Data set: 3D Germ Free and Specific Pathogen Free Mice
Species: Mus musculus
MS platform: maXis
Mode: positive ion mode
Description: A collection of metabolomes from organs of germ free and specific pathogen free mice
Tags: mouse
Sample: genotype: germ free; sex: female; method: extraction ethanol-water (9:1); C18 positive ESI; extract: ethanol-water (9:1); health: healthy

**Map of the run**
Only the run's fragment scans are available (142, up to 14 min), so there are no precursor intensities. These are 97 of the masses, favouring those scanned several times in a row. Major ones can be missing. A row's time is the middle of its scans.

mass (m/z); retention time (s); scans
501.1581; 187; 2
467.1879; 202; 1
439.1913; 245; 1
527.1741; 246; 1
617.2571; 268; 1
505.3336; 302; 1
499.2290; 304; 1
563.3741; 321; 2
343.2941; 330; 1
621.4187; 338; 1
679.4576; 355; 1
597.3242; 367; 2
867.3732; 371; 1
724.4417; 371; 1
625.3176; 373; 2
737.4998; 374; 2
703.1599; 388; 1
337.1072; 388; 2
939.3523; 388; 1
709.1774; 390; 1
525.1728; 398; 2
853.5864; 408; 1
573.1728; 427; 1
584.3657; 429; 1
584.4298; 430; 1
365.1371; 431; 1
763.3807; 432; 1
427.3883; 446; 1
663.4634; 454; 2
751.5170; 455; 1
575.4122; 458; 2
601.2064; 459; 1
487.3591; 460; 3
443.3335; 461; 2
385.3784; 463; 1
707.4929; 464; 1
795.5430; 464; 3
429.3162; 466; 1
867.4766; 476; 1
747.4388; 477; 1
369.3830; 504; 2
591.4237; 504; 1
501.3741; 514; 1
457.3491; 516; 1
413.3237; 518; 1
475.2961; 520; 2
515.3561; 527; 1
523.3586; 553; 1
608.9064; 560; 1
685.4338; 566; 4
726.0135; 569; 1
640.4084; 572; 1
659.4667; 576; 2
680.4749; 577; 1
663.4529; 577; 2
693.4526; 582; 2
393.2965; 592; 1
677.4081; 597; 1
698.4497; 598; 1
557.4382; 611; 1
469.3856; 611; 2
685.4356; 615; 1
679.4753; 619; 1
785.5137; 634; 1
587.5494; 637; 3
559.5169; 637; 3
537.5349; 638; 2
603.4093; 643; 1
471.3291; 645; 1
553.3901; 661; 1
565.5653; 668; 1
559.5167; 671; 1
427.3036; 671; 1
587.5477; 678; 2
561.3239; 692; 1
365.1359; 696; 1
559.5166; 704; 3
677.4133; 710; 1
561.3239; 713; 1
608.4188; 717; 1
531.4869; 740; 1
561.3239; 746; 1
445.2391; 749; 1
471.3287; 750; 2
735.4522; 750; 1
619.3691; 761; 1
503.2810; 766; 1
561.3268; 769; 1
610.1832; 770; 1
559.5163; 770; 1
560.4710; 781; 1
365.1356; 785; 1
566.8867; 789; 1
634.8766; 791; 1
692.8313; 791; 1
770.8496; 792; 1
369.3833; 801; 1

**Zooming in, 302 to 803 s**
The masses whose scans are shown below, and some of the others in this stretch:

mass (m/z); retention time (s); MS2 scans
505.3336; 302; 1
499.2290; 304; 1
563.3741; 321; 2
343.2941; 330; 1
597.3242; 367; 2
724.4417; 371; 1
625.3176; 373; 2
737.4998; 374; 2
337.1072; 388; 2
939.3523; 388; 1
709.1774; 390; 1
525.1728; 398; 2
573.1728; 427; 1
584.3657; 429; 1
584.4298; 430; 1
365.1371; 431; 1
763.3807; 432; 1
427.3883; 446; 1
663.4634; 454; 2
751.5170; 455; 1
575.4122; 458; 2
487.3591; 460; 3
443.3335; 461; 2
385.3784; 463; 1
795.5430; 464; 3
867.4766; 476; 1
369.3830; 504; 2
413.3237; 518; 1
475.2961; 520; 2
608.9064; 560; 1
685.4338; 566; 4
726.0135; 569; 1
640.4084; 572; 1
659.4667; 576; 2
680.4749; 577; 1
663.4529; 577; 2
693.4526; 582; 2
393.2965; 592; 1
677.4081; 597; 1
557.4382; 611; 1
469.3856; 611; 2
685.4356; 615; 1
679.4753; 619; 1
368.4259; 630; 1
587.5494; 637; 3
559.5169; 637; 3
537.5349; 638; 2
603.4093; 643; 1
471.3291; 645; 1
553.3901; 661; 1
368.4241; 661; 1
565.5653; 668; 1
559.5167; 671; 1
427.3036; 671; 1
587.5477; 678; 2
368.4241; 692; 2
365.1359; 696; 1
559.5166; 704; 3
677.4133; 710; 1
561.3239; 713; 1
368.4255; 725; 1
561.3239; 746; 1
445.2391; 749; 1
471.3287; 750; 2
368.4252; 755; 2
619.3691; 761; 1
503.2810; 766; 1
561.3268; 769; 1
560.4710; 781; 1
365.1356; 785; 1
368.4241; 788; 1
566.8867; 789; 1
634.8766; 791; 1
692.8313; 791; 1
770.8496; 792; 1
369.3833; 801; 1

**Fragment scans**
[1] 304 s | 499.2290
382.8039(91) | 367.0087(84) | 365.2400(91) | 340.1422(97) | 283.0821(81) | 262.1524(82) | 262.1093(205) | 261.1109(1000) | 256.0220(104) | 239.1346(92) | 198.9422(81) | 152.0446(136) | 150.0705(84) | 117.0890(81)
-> Ion formula probably C26H36NaO8+. A better scan would help confirm this. Estimated probability 0.69.
Annotated peaks: 256.0220: C10H8O8+•; 283.0821: C13H15O7+

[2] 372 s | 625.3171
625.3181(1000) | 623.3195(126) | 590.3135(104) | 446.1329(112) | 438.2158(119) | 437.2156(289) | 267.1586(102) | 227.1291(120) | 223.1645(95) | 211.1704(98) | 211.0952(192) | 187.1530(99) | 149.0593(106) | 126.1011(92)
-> Ion formula probably C30H50NaO12+. This ion alone may not settle the call.

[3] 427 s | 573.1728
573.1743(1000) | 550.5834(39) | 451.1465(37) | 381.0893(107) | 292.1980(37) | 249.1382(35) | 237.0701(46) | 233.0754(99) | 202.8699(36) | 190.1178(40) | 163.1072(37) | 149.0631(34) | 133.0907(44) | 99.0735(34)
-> By mass alone: 163.1072 C6H15N2O3+. Formula: undetermined. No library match.

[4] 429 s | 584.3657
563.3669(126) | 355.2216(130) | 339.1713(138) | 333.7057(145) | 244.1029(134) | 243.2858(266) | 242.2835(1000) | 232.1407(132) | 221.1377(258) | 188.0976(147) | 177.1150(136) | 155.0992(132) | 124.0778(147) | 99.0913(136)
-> By mass alone: 99.0913 C5H11N2+. Formula: undetermined. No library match.

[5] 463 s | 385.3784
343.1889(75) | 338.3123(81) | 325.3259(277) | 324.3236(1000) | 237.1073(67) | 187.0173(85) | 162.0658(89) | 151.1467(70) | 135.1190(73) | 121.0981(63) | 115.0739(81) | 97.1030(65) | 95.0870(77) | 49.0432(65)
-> Ion formula probably C23H49N2O2+. A better scan would help confirm this.

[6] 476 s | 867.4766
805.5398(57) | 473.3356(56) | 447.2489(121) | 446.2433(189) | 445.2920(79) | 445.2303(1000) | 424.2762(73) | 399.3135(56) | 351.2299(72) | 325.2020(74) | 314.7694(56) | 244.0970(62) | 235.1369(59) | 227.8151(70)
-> Tentatively dibutyl 2-dibutoxyphosphorylbutanedioate, CCCCOC(=O)CC(C(=O)OCCCC)P(=O)(OCCCC)OCCCC (C20H39O7P, [2M+Na]+). This ion alone may not settle the call. Estimated probability 0.51.
Annotated peaks: 325.2020: C18H29O5+

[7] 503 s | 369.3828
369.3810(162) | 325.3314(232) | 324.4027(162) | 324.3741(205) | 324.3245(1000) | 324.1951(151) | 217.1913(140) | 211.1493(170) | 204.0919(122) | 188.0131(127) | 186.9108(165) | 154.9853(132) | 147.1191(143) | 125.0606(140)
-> Ion C23H49N2O+, likely [M+H]+ of C23H48N2O; structure open.

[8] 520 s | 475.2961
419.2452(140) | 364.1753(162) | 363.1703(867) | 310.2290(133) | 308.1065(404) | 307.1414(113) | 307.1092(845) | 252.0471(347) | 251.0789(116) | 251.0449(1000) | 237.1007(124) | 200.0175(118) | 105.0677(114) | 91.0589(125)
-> Ion formula probably C28H44O4P+. A better scan would help confirm this.

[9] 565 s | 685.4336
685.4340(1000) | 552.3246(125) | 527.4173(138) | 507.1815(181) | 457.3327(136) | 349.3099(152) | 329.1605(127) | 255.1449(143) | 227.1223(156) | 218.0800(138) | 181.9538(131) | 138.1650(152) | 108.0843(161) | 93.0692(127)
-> Ion formula C42H63NaO4P+; adduct and structure open. This ion alone may not settle the call.

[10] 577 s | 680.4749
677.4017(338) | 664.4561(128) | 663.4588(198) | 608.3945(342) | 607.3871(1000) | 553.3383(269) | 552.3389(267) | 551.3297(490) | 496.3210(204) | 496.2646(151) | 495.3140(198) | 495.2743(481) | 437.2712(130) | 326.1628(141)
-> Ion formula probably C42H67NO4P+. A better scan would help confirm this.

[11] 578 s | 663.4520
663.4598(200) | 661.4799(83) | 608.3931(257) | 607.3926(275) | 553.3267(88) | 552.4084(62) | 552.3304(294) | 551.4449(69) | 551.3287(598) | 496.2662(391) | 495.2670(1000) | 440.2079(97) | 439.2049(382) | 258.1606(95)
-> Likely Tris(2,4-di-tert-butylphenyl)phosphate, CC(C)(C)c1ccc(OP(=O)(Oc2ccc(C(C)(C)C)cc2C(C)(C)C)Oc2ccc(C(C)(C)C)cc2C(C)(C)C)c(C(C)(C)C)c1 (C42H63O4P, [M+H]+). Estimated probability 0.80.
Annotated peaks: 439.2049: C26H32O4P+; 495.2670: C30H40O4P+; 551.3287: C34H48O4P+; 607.3926: C38H56O4P+ loss of C4H8; 663.4598: C42H64O4P+ (precursor)
Structure candidates for C42H63O4P [M+H]+, most likely first: Tris(2,4-di-tert-butylphenyl)phosphate, CC(C)(C)c1ccc(OP(=O)(Oc2ccc(C(C)(C)C)cc2C(C)(C)C)Oc2ccc(C(C)(C)C)cc2C(C)(C)C)c(C(C)(C)C)c1 (80%); none of these (20%)

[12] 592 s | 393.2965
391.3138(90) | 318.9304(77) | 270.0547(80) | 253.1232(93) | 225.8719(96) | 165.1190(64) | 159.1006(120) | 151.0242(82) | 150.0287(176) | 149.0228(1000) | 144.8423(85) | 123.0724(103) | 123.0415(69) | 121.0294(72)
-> Ion formula C22H42NaO4+; adduct and structure open. A better scan would help confirm this.

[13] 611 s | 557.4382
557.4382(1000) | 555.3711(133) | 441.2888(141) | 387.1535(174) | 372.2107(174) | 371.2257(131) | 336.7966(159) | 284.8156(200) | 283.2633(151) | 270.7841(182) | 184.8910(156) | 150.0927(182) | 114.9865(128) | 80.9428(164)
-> Ion formula probably C30H62NaO7+. This ion alone may not settle the call. Much of the strong signal is not assigned to this ion.

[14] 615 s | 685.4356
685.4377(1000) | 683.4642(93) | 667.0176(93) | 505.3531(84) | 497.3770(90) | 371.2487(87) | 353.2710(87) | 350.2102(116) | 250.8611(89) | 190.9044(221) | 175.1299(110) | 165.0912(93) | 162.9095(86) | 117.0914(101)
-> Ion formula probably C42H63NaO4P+. This ion alone may not settle the call.

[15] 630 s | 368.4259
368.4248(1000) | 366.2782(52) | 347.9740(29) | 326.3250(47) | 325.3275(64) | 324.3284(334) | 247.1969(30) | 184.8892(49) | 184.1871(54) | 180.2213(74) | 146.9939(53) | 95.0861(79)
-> Ion formula probably C25H54N+. A better scan would help confirm this.

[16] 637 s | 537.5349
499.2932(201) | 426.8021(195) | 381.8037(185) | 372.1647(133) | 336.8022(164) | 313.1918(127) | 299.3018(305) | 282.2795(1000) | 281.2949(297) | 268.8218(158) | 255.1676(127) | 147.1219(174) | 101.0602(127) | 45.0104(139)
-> Ion formula probably C34H69N2O2+. Much of the strong signal is not assigned to this ion.

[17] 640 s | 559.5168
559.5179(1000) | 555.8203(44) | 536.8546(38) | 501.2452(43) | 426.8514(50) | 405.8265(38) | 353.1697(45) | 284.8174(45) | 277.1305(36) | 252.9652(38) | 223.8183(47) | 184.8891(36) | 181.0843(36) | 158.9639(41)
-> Ion formula probably C34H68N2NaO2+. This ion alone may not settle the call.

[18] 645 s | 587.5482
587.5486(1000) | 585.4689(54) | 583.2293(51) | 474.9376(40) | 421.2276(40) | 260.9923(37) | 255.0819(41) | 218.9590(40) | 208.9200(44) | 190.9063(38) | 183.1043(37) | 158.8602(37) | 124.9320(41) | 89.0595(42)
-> Ion formula probably C36H72N2NaO2+. This ion alone may not settle the call.

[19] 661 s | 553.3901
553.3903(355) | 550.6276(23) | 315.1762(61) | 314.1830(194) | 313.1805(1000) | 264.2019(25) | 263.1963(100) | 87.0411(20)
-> Ion formula probably C30H58NaO5S+. Estimated probability 0.71.
Annotated peaks: 313.1805: C15H30NaO3S+; 553.3903: C30H58NaO5S+ (precursor)
Structure candidates for C30H58O5S [M+Na]+, most likely first: Didodecyl 3,3'-sulphinylbispropionate, CCCCCCCCCCCCOC(=O)CC[S+]([O-])CCC(=O)OCCCCCCCCCCCC (37%); none of these (63%)

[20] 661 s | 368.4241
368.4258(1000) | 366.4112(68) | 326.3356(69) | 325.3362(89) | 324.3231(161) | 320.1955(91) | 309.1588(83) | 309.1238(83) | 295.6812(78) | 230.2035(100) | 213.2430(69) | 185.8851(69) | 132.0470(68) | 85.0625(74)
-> Ion formula probably C25H54N+. A better scan would help confirm this.

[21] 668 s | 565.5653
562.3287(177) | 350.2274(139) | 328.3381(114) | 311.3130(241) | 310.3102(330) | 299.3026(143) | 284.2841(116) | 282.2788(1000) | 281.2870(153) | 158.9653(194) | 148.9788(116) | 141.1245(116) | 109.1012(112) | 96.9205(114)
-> Ion formula probably C36H73N2O2+. Much of the strong signal is not assigned to this ion.

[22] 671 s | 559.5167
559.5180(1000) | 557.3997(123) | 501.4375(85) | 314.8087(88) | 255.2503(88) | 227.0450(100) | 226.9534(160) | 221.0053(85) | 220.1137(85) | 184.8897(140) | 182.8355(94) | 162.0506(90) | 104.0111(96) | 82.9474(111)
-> Ion formula probably C34H68N2NaO2+. This ion alone may not settle the call.

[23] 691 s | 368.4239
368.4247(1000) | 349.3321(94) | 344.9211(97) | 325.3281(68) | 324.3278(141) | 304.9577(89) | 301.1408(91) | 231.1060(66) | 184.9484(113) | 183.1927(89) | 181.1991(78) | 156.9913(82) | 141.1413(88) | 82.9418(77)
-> Ion formula probably C25H54N+. A better scan would help confirm this.

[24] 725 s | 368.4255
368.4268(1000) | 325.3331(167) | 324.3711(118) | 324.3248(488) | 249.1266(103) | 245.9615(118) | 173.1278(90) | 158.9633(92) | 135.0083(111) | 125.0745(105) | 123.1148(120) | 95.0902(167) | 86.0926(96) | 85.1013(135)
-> Ion formula probably C25H54N+. A better scan would help confirm this. Much of the strong signal is not assigned to this ion.

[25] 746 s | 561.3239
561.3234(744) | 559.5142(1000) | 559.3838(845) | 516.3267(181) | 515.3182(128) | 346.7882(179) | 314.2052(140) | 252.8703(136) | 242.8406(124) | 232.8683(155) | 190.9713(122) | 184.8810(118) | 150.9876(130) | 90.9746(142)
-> Neutral losses: CH2O2 to 515.3182. Formula: undetermined. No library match.

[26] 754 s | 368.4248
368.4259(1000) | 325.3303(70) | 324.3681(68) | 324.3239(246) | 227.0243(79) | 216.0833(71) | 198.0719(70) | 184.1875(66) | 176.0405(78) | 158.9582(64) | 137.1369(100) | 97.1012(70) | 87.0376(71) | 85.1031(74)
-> Ion formula probably C25H54N+. A better scan would help confirm this.

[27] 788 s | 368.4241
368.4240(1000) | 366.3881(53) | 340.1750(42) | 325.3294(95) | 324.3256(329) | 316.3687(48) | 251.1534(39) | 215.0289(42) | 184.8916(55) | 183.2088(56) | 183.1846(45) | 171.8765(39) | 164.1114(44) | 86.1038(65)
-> Ion formula probably C25H54N+. A better scan would help confirm this.

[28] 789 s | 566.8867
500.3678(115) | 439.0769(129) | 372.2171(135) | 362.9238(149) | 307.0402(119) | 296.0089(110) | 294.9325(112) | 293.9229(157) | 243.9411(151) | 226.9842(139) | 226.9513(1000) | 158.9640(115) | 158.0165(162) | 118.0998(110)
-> Reads as salt cluster ion. A better scan would help confirm this. Estimated probability 0.55.

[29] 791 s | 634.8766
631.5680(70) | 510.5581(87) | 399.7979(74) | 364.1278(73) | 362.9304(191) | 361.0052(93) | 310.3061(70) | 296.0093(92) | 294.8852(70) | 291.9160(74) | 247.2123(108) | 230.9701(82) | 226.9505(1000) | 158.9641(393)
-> Reads as salt cluster ion. A better scan would help confirm this. Estimated probability 0.78.

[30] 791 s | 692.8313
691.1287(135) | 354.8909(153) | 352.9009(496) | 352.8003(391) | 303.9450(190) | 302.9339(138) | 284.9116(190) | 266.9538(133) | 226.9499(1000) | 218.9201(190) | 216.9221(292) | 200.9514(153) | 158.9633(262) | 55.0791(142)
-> Reads as inorganic or metal-containing ion. Estimated probability 0.65.

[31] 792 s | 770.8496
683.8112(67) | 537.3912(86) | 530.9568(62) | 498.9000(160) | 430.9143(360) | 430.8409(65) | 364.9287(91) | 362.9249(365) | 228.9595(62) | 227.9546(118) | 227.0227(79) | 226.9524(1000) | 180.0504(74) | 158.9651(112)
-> Reads as salt cluster ion. A better scan would help confirm this. Estimated probability 0.88.

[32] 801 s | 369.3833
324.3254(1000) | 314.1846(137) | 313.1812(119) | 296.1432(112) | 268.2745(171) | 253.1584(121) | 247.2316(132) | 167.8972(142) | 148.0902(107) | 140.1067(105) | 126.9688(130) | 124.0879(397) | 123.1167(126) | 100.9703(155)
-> Ion C23H49N2O+, likely [M+H]+ of C23H48N2O; structure open. Estimated probability 0.75.
Annotated peaks: 123.1167: C9H15+; 140.1067: C8H14NO+; 324.3254: C21H42NO+ loss of C2H7N
Structure candidates for C23H48N2O [M+H]+, most likely first: Stearamidopropyl dimethylamine, CCCCCCCCCCCCCCCCCC(=O)NCCCN(C)C (34%); N-[3-(dimethylamino)propyl]-16-methylheptadecanamide, CC(C)CCCCCCCCCCCCCCC(=O)NCCCN(C)C (22%); N-[1-(dimethylamino)propan-2-yl]octadecanamide, CCCCCCCCCCCCCCCCCC(=O)NC(C)CN(C)C (5%); none of these (39%)

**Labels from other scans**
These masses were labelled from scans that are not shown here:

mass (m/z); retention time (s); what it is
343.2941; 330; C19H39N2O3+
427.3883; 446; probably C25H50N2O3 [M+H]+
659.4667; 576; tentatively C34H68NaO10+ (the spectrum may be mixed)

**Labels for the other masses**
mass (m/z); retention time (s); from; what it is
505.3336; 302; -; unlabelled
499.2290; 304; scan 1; tentatively C26H36NaO8+
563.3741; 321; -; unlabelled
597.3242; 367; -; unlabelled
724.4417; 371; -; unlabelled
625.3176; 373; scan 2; tentatively C30H50NaO12+
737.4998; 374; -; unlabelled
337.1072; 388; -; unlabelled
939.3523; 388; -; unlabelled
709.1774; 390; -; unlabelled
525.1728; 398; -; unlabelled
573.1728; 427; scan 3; unlabelled
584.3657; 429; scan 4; unlabelled
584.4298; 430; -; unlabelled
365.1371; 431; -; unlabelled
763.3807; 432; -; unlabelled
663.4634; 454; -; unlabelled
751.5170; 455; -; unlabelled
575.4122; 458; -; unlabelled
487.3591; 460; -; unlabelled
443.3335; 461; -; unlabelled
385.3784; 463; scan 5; tentatively C23H49N2O2+
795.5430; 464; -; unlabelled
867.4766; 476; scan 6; tentatively dibutyl 2-dibutoxyphosphorylbutanedioate, C20H39O7P [2M+Na]+, usually a lab contaminant
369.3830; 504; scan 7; probably C23H48N2O [M+H]+
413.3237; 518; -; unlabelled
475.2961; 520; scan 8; tentatively C28H44O4P+
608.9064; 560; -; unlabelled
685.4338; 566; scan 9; probably C42H63NaO4P+
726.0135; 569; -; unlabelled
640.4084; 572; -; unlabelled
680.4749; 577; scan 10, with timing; probably [M+NH4]+ of the molecule that gives 663.4529 (likely Tris(2,4-di-tert-butylphenyl)phosphate), usually a lab contaminant
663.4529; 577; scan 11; likely Tris(2,4-di-tert-butylphenyl)phosphate, C42H63O4P [M+H]+, usually a lab contaminant
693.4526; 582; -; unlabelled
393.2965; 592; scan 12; probably C22H42NaO4+
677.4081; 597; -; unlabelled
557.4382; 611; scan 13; tentatively C30H62NaO7+ (the spectrum may be mixed)
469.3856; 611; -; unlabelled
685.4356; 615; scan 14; tentatively C42H63NaO4P+
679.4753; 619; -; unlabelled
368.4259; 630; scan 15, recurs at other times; tentatively C25H54N+ (perhaps background, or a peak's tail)
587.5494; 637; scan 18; tentatively C36H72N2NaO2+
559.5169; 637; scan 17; tentatively C34H68N2NaO2+
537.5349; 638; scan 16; tentatively C34H69N2O2+ (the spectrum may be mixed)
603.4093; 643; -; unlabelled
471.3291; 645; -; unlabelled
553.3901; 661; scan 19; tentatively C30H58NaO5S+
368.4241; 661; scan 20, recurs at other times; tentatively C25H54N+ (perhaps background, or a peak's tail)
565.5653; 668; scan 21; tentatively C36H73N2O2+ (the spectrum may be mixed)
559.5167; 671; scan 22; tentatively C34H68N2NaO2+
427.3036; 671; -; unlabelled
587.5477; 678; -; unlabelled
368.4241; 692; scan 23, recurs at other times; tentatively C25H54N+ (perhaps background, or a peak's tail)
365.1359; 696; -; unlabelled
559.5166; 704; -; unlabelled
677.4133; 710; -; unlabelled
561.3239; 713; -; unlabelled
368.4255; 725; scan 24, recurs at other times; tentatively C25H54N+ (the spectrum may be mixed) (perhaps background, or a peak's tail)
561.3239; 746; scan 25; unlabelled
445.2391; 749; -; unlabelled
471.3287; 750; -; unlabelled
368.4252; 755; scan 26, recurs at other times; tentatively C25H54N+ (perhaps background, or a peak's tail)
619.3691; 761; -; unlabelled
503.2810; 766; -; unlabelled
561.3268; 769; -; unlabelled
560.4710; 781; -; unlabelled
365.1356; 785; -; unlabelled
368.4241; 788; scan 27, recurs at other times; tentatively C25H54N+ (perhaps background, or a peak's tail)
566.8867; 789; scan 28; probably a salt cluster ion
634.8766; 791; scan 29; probably a salt cluster ion
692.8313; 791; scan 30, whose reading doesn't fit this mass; unlabelled
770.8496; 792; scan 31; probably a salt cluster ion
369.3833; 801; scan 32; probably C23H48N2O [M+H]+

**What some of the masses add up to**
- At 577 s, 2 masses probably come from one molecule, likely Tris(2,4-di-tert-butylphenyl)phosphate (C42H63O4P), usually a lab contaminant: 663.4529 [M+H]+ and 680.4749 [M+NH4]+.